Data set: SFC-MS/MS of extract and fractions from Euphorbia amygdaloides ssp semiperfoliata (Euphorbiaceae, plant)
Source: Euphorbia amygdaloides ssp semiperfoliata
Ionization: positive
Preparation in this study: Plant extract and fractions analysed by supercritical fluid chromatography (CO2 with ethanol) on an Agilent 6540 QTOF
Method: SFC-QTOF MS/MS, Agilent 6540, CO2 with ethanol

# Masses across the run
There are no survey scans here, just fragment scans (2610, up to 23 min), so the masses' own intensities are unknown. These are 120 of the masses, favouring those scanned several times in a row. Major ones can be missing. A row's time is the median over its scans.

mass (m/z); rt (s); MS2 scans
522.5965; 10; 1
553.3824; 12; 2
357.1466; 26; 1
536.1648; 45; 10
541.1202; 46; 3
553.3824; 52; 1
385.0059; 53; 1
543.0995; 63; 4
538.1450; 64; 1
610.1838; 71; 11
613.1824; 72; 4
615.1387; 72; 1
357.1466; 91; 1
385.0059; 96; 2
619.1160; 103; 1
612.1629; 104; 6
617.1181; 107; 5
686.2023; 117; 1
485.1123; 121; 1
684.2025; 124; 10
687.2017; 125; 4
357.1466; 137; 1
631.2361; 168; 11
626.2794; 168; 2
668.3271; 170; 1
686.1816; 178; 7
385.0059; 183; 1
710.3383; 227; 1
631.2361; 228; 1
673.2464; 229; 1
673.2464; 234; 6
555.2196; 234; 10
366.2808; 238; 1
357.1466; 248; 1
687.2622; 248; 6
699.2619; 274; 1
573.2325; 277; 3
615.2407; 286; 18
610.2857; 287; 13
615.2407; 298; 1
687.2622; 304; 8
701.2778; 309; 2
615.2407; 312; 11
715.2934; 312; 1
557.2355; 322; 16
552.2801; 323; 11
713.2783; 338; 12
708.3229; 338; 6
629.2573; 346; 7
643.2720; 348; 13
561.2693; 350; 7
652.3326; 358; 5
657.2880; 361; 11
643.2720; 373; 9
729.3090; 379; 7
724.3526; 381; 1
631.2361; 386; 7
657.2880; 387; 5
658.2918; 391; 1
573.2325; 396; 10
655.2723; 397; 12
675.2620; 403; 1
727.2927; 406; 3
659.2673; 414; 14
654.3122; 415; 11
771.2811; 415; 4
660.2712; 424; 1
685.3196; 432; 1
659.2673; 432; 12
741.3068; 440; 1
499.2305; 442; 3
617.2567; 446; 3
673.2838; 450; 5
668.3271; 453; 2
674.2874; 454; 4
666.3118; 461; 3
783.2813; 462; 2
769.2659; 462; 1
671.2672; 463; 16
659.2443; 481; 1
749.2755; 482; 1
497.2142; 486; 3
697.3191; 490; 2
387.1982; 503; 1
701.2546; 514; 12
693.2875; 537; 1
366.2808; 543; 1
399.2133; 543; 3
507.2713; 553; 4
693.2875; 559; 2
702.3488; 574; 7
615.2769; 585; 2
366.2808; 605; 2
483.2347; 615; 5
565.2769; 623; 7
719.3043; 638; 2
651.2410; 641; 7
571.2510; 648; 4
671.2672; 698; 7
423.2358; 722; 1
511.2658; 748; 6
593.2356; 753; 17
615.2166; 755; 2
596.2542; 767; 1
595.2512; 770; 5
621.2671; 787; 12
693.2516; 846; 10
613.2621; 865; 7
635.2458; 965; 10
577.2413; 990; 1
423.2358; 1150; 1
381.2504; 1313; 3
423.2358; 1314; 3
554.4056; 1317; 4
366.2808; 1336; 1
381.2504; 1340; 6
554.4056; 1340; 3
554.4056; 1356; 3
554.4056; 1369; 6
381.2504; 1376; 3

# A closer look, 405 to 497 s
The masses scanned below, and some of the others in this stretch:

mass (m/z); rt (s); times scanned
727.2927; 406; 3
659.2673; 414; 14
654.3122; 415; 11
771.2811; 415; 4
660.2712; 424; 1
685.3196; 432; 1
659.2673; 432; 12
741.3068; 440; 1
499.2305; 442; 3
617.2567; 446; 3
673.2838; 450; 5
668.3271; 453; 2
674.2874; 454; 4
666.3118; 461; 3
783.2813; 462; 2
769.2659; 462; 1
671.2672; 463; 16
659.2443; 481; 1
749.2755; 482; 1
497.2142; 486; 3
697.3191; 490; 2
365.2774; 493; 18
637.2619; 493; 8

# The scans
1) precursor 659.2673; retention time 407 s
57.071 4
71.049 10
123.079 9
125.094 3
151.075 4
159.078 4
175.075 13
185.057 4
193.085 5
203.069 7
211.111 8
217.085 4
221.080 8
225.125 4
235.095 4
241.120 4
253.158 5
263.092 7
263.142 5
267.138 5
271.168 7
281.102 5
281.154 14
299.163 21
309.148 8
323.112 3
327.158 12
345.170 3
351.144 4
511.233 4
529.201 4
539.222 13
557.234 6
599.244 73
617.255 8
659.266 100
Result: Ion C32H44NaO13+, likely [M+Na]+ of C32H44O13; structure open. (p = 0.97).
Fragment ions:
- 57.071: C4H9+
- 71.049: C4H7O+
- 125.094: C6H14NaO+
- 151.075: C9H11O2+
- 159.078: C9H12NaO+
- 175.075: C11H11O2+
- 185.057: C10H10NaO2+
- 263.092: C14H15O5+
- 529.201: C26H34NaO10+
- 539.222: C28H36NaO9+
- 599.244: C30H40NaO11+
- 617.255: C30H42NaO12+
- 659.266: precursor

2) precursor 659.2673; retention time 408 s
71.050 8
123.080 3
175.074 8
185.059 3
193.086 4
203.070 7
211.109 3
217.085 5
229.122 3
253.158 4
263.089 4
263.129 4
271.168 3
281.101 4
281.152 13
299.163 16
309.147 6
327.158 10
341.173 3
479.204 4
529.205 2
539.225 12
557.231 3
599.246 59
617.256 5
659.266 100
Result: Ion C32H44NaO13+, likely [M+Na]+ of C32H44O13; structure open. (p = 0.98).
Fragment ions:
- 71.050: C4H7O+
- 123.080: C8H11O+
- 193.086: C11H13O3+
- 211.109: C13H16NaO+
- 263.129: C15H19O4+
- 479.204: C26H32NaO7+
- 557.231: C28H38NaO10+
- 599.246: C30H40NaO11+
- 617.256: C30H42NaO12+
- 659.266: precursor

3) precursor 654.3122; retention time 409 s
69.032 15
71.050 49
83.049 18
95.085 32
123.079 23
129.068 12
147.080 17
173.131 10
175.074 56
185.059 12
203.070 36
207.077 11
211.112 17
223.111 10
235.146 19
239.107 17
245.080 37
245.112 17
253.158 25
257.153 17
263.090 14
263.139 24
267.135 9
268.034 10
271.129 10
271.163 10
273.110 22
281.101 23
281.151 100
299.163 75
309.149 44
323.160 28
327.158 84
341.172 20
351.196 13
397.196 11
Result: Comes out with scan 1, and the two masses fit one molecule, C32H44O13, as [M+Na]+ there and [M+NH4]+ here. That would make the ion C32H48NO13+.
Fragment ions:
- 69.032: C4H5O+
- 71.050: C4H7O+
- 83.049: C5H7O+
- 95.085: C7H11+
- 123.079: C8H11O+
- 129.068: C10H9+
- 147.080: C10H11O+
- 175.074: C11H11O2+
- 185.059: C12H9O2+
- 203.070: C12H11O3+
- 211.112: C15H15O+
- 223.111: C16H15O+
- 235.146: C18H19+
- 239.107: C16H15O2+
- 245.080: C14H13O4+
- 253.158: C18H21O+
- 257.153: C17H21O2+
- 263.090: C14H15O5+
- 273.110: C16H17O4+
- 281.101: C14H17O6+
- 281.151: C19H21O2+
- 299.163: C19H23O3+
- 309.149: C20H21O3+
- 327.158: C20H23O4+
- 341.172: C21H25O4+
- 351.196: C23H27O3+

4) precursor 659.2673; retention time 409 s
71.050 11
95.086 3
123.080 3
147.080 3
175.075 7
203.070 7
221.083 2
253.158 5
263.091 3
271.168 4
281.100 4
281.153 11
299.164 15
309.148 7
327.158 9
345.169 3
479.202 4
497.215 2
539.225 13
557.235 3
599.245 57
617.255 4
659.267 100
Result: Ion C32H44NaO13+, likely [M+Na]+ of C32H44O13; structure open. (p = 0.98).
Fragment ions:
- 71.050: C4H7O+
- 95.086: C7H11+
- 123.080: C8H11O+
- 147.080: C10H11O+
- 175.075: C11H11O2+
- 203.070: C12H11O3+
- 221.083: C12H13O4+
- 479.202: C26H32NaO7+
- 497.215: C26H34NaO8+
- 599.245: C30H40NaO11+
- 617.255: C30H42NaO12+
- 659.267: precursor

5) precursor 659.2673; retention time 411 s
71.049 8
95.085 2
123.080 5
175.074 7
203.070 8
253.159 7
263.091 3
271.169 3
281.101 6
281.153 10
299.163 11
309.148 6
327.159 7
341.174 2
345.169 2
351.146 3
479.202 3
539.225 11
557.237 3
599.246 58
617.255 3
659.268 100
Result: Ion C32H44NaO13+, likely [M+Na]+ of C32H44O13; structure open. (p = 0.99).
Fragment ions:
- 71.049: C4H7O+
- 95.085: C7H11+
- 123.080: C8H11O+
- 203.070: C12H11O3+
- 351.146: C18H23O7+
- 479.202: C26H32NaO7+
- 599.246: C30H40NaO11+
- 617.255: C30H42NaO12+
- 659.268: precursor

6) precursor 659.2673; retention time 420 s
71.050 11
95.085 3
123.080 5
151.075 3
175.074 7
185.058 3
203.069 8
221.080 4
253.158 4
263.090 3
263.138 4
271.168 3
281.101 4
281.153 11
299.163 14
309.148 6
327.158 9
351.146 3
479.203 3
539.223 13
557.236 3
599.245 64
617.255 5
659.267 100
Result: Ion C32H44NaO13+, likely [M+Na]+ of C32H44O13; structure open. (p = 0.98).
Fragment ions:
- 71.050: C4H7O+
- 95.085: C7H11+
- 123.080: C8H11O+
- 151.075: C9H11O2+
- 263.138: C17H20NaO+
- 351.146: C18H23O7+
- 479.203: C26H32NaO7+
- 599.245: C30H40NaO11+
- 617.255: C30H42NaO12+
- 659.267: precursor

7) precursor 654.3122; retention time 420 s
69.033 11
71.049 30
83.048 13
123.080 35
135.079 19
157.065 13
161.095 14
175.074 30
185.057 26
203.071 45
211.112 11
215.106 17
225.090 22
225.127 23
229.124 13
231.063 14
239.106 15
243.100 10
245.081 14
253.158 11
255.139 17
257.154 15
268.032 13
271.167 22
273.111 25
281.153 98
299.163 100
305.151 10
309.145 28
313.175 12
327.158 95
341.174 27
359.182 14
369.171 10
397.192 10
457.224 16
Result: This mass peaks at the same time as that of scan 1, and together they fit one molecule, C32H44O13, as [M+Na]+ there and [M+NH4]+ here. [M+NH4]+ of C32H44O13; a weak lead is C=C1C(OC(C)=O)C(OC(=O)C(C)C)C(=O)C(C)(C)C=CC(C)C(=O)C2(OC(C)=O)CC(C)(O)C(OC(C)=O)C2C1OC(C)=O or something close to it. (p = 0.50).
Fragment ions:
- 69.033: C4H5O+
- 71.049: C4H7O+
- 83.048: C5H7O+
- 123.080: C8H11O+
- 157.065: C11H9O+
- 161.095: C11H13O+
- 175.074: C11H11O2+
- 203.071: C12H11O3+
- 211.112: C15H15O+
- 215.106: C14H15O2+
- 225.090: C15H13O2+
- 225.127: C16H17O+
- 229.124: C15H17O2+
- 231.063: C13H11O4+
- 239.106: C16H15O2+
- 243.100: C15H15O3+
- 245.081: C14H13O4+
- 253.158: C18H21O+
- 255.139: C17H19O2+
- 257.154: C17H21O2+
- 268.032: C7H10NO10+
- 271.167: C18H23O2+
- 273.111: C16H17O4+
- 281.153: C19H21O2+
- 299.163: C19H23O3+
- 305.151: C21H21O2+
- 327.158: C20H23O4+
- 341.174: C21H25O4+
- 369.171: C22H25O5+
Possible structures for C32H44O13 [M+NH4]+ (probability):
- C=C1C(OC(C)=O)C(OC(=O)C(C)C)C(=O)C(C)(C)C=CC(C)C(=O)C2(OC(C)=O)CC(C)(O)C(OC(C)=O)C2C1OC(C)=O 0.12
- C=C1C(OC(=O)C(C)C)C(OC(C)=O)C(=O)C(C)(C)C=CC(C)C(=O)C2(OC(C)=O)CC(C)(O)C(OC(C)=O)C2C1OC(C)=O 0.06
- none of these 0.82

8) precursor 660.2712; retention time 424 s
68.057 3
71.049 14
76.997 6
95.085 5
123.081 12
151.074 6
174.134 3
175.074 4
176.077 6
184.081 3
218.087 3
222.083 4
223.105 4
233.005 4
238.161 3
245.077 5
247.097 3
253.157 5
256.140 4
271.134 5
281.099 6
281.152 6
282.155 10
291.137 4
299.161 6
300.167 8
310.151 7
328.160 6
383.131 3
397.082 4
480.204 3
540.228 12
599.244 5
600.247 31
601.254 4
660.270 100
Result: Ion C32H44NaO13+, likely [M+Na]+ of C32H44O13; structure open. What was isolated is the M+1 isotope of that ion. (p = 0.91)

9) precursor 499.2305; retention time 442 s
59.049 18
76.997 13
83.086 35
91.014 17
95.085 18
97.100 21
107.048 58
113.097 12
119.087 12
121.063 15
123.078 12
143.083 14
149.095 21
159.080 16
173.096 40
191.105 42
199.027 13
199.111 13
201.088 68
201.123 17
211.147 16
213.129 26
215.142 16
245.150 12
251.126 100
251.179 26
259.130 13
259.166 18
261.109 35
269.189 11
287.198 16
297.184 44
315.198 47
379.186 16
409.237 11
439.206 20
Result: Ion formula probably C26H36NaO8+. This scan alone may not settle the call. (p = 0.75).
Fragment ions:
- 59.049: C3H7O+
- 83.086: C6H11+
- 95.085: C7H11+
- 97.100: C7H13+
- 113.097: C7H13O+
- 119.087: C9H11+
- 121.063: C6H10NaO+
- 123.078: C6H12NaO+
- 149.095: C10H13O+
- 159.080: C11H11O+
- 173.096: C12H13O+
- 201.088: C11H14NaO2+
- 201.123: C12H18NaO+
- 213.129: C15H17O+
- 245.150: C14H22NaO2+
- 259.166: C15H24NaO2+
- 261.109: C13H18NaO4+
- 315.198: C20H27O3+
- 379.186: C22H28NaO4+
- 439.206: C24H32NaO6+

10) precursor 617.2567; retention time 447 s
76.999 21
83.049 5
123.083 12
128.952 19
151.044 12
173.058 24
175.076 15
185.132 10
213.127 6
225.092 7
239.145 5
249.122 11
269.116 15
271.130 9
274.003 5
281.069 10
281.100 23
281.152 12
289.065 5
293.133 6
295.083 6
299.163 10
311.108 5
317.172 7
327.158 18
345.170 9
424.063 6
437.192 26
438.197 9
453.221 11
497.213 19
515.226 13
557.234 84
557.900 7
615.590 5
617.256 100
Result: Ion formula probably C30H42NaO12+. (p = 0.57).
Fragment ions:
- 76.999: C3H2NaO+
- 83.049: C5H7O+
- 173.058: C9H10NaO2+
- 175.076: C11H11O2+
- 225.092: C15H13O2+
- 239.145: C17H19O+
- 271.130: C15H20NaO3+
- 295.083: C14H15O7+
- 437.192: C24H30NaO6+
- 453.221: C25H34NaO6+
- 557.234: C28H38NaO10+
- 617.256: precursor

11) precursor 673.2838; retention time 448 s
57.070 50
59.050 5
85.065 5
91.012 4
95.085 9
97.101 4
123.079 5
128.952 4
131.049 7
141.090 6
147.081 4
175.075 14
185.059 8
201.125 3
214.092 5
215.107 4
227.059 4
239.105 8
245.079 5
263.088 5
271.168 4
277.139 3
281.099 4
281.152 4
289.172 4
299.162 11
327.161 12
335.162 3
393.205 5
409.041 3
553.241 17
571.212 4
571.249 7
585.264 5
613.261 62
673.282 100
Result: Ion C33H46NaO13+, likely [M+Na]+ of C33H46O13; structure open. (p = 0.93).
Fragment ions:
- 57.070: C4H9+
- 59.050: C3H7O+
- 85.065: C5H9O+
- 95.085: C7H11+
- 97.101: C7H13+
- 131.049: C9H7O+
- 147.081: C10H11O+
- 175.075: C11H11O2+
- 185.059: C12H9O2+
- 215.107: C14H15O2+
- 277.139: C14H22NaO4+
- 281.099: C12H18NaO6+
- 327.161: C20H23O4+
- 613.261: C31H42NaO11+
- 673.282: precursor

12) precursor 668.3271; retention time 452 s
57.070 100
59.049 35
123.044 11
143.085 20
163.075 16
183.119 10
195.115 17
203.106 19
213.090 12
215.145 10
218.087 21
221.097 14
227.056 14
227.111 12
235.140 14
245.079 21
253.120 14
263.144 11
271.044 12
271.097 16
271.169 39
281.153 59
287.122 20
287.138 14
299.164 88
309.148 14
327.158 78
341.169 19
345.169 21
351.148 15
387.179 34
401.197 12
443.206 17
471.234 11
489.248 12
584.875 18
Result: Elutes with scan 11, and together they fit one molecule, C33H46O13, as [M+Na]+ there and [M+NH4]+ here. That would make the ion C33H50NO13+.
Fragment ions:
- 57.070: C4H9+
- 59.049: C3H7O+
- 123.044: C7H7O2+
- 143.085: C11H11+
- 163.075: C10H11O2+
- 195.115: C15H15+
- 203.106: C13H15O2+
- 213.090: C14H13O2+
- 215.145: C15H19O+
- 221.097: C16H13O+
- 227.056: C10H11O6+
- 227.111: C8H19O7+
- 245.079: C14H13O4+
- 253.120: C17H17O2+
- 263.144: C19H19O+
- 271.044: C11H11O8+
- 271.097: C16H15O4+
- 271.169: C18H23O2+
- 281.153: C19H21O2+
- 299.164: C19H23O3+
- 309.148: C20H21O3+
- 327.158: C20H23O4+
- 345.169: C20H25O5+
- 387.179: C22H27O6+
- 401.197: C23H29O6+
- 443.206: C25H31O7+
- 471.234: C27H35O7+
- 489.248: C27H37O8+

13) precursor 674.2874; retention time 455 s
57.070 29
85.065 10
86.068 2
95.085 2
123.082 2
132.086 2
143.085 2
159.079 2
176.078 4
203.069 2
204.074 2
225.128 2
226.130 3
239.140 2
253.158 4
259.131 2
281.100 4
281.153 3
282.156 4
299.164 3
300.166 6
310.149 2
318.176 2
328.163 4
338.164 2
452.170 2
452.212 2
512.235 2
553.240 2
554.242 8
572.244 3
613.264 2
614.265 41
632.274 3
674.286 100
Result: Ion C33H46NaO13+, likely [M+Na]+ of C33H46O13; structure open. What was isolated is the M+1 isotope of that ion. (p = 0.89)

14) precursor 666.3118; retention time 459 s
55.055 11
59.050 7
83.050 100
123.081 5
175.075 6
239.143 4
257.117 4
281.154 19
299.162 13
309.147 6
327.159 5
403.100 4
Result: Ion C33H48NO13+, likely [M+NH4]+ of C33H44O13; structure open. (p = 0.94).
Fragment ions:
- 55.055: C4H7+
- 59.050: C3H7O+
- 83.050: C5H7O+
- 123.081: C8H11O+
- 175.075: C11H11O2+
- 239.143: C17H19O+
- 257.117: C16H17O3+
- 281.154: C19H21O2+
- 299.162: C19H23O3+
- 309.147: C20H21O3+
- 327.159: C20H23O4+
- 403.100: C20H19O9+
Possible structures for C33H44O13 [M+NH4]+ (probability):
- C=C1C(OC(C)=O)C(OC(=O)C(C)=CC)C(=O)C(C)(C)C=CC(C)C(=O)C2(OC(C)=O)CC(C)(O)C(OC(C)=O)C2C1OC(C)=O 0.10
- C=C1C(OC(=O)C(C)=CC)C(OC(C)=O)C(=O)C(C)(C)C=CC(C)C(=O)C2(OC(C)=O)CC(C)(O)C(OC(C)=O)C2C1OC(C)=O 0.03
- none of these 0.87

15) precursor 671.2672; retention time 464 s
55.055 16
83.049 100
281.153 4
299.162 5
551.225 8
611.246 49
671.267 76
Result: Comes out with scan 14, and the two masses fit one molecule, C33H44O13, as [M+NH4]+ there and [M+Na]+ here. So this ion is probably C33H44NaO13+.
Fragment ions:
- 55.055: C4H7+
- 83.049: C5H7O+
- 611.246: C31H40NaO11+
- 671.267: precursor
Possible structures for C33H44O13 [M+Na]+ (probability):
- C=C1C(OC(C)=O)C(OC(=O)C(C)=CC)C(=O)C(C)(C)C=CC(C)C(=O)C2(OC(C)=O)CC(C)(O)C(OC(C)=O)C2C1OC(C)=O 0.26
- C=C1C(OC(=O)C(C)=CC)C(OC(C)=O)C(=O)C(C)(C)C=CC(C)C(=O)C2(OC(C)=O)CC(C)(O)C(OC(C)=O)C2C1OC(C)=O 0.05
- none of these 0.69

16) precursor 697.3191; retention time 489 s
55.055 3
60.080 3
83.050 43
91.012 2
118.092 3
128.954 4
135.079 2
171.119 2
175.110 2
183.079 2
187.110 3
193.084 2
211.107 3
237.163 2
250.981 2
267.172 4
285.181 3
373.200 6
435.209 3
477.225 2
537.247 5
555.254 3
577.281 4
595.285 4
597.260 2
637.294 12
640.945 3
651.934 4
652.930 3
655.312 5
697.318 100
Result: Ion formula probably C36H50NaO12+. (p = 0.80).
Fragment ions:
- 55.055: C4H7+
- 83.050: C5H7O+
- 135.079: C7H12NaO+
- 193.084: C9H14NaO3+
- 285.181: C17H26NaO2+
- 637.294: C34H46NaO10+
- 697.318: precursor

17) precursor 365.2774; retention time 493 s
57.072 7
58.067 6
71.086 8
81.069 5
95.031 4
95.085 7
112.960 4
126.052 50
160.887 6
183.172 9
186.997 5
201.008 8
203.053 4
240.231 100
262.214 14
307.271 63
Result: [M+Na]+ of C19H38N2O3; probably Lauramidopropyl betaine, CCCCCCCCCCCC(=O)NCCC[N+](C)(C)CC(=O)[O-] or a near isomer. (p = 0.74). Likely class: Carboxylic acids and derivatives.
Fragment ions:
- 58.067: C3H8N+
- 71.086: C5H11+
- 95.085: C7H11+
- 126.052: C4H9NNaO2+
- 240.231: C15H30NO+
- 262.214: C15H29NNaO+
- 307.271: C17H36N2NaO+

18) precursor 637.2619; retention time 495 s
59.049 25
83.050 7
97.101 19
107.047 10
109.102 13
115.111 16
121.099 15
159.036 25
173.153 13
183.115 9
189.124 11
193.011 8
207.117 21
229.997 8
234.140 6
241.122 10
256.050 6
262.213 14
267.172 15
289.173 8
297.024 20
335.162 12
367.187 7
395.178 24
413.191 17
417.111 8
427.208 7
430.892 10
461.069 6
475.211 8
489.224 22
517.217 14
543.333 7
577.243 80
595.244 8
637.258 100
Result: Ion formula probably C33H42NaO11+. (p = 0.63).
Fragment ions:
- 59.049: C3H7O+
- 83.050: C5H7O+
- 97.101: C7H13+
- 107.047: C5H8NaO+
- 109.102: C8H13+
- 115.111: C7H15O+
- 173.153: C10H21O2+
- 189.124: C11H18NaO+
- 193.011: C7H6NaO5+
- 207.117: C16H15+
- 413.191: C22H30NaO6+
- 637.258: precursor
Possible structures for C33H42O11 [M+Na]+ (probability):
- Taxchinin A, C=C1C(O)CC(OC(C)=O)C2(C)C(OC(C)=O)C(OC(=O)c3ccccc3)C3=C(C)C(O)CC3(C(C)(C)O)C(OC(C)=O)C12 0.13
- C=C1C(O)CC(OC(C)=O)C2(C)C(OC(=O)c3ccccc3)C(O)C3=C(C)C(OC(C)=O)CC3(C(C)(C)O)C(OC(C)=O)C12 0.03
- none of these 0.84

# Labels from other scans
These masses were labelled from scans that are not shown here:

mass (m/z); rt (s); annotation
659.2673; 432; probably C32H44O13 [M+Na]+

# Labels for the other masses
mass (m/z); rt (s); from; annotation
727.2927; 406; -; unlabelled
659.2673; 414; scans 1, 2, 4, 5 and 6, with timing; probably [M+Na]+ of the molecule that gives 654.3122 (C32H44O13)
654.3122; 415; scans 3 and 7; tentatively C=C1C(OC(C)=O)C(OC(=O)C(C)C)C(=O)C(C)(C)C=CC(C)C(=O)C2(OC(C)=O)CC(C)(O)C(OC(C)=O)C2C1OC(C)=O or an isomer, C32H44O13 [M+NH4]+
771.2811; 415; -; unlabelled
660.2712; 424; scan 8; perhaps an isotope peak of C32H44NaO13+
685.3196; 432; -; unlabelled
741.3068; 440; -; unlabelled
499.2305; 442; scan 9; tentatively C26H36NaO8+
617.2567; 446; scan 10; tentatively C30H42NaO12+
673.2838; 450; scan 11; probably C33H46O13 [M+Na]+
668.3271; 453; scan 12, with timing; probably [M+NH4]+ of the molecule that gives 673.2838 (C33H46O13)
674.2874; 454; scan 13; perhaps an isotope peak of C33H46NaO13+
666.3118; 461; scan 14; probably C33H44O13 [M+NH4]+
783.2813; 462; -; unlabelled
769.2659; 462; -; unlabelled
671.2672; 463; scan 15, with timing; probably [M+Na]+ of the molecule that gives 666.3118 (C33H44O13)
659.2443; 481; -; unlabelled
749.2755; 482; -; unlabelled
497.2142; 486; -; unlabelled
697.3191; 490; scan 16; tentatively C36H50NaO12+
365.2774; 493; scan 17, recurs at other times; likely Lauramidopropyl betaine or an isomer, C19H38N2O3 [M+Na]+, usually a lab contaminant (perhaps background, or a peak's tail)
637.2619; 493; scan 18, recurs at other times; tentatively C33H42NaO11+ (perhaps background, or a peak's tail)

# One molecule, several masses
- At 415 s, 2 masses probably come from one molecule, tentatively C=C1C(OC(C)=O)C(OC(=O)C(C)C)C(=O)C(C)(C)C=CC(C)C(=O)C2(OC(C)=O)CC(C)(O)C(OC(C)=O)C2C1OC(C)=O or an isomer (C32H44O13): 654.3122 [M+NH4]+ and 659.2673 [M+Na]+.
- At 450 s, 2 masses probably come from one molecule, C33H46O13: 673.2838 [M+Na]+ and 668.3271 [M+NH4]+.
- At 461 s, 2 masses probably come from one molecule, C33H44O13: 666.3118 [M+NH4]+ and 671.2672 [M+Na]+.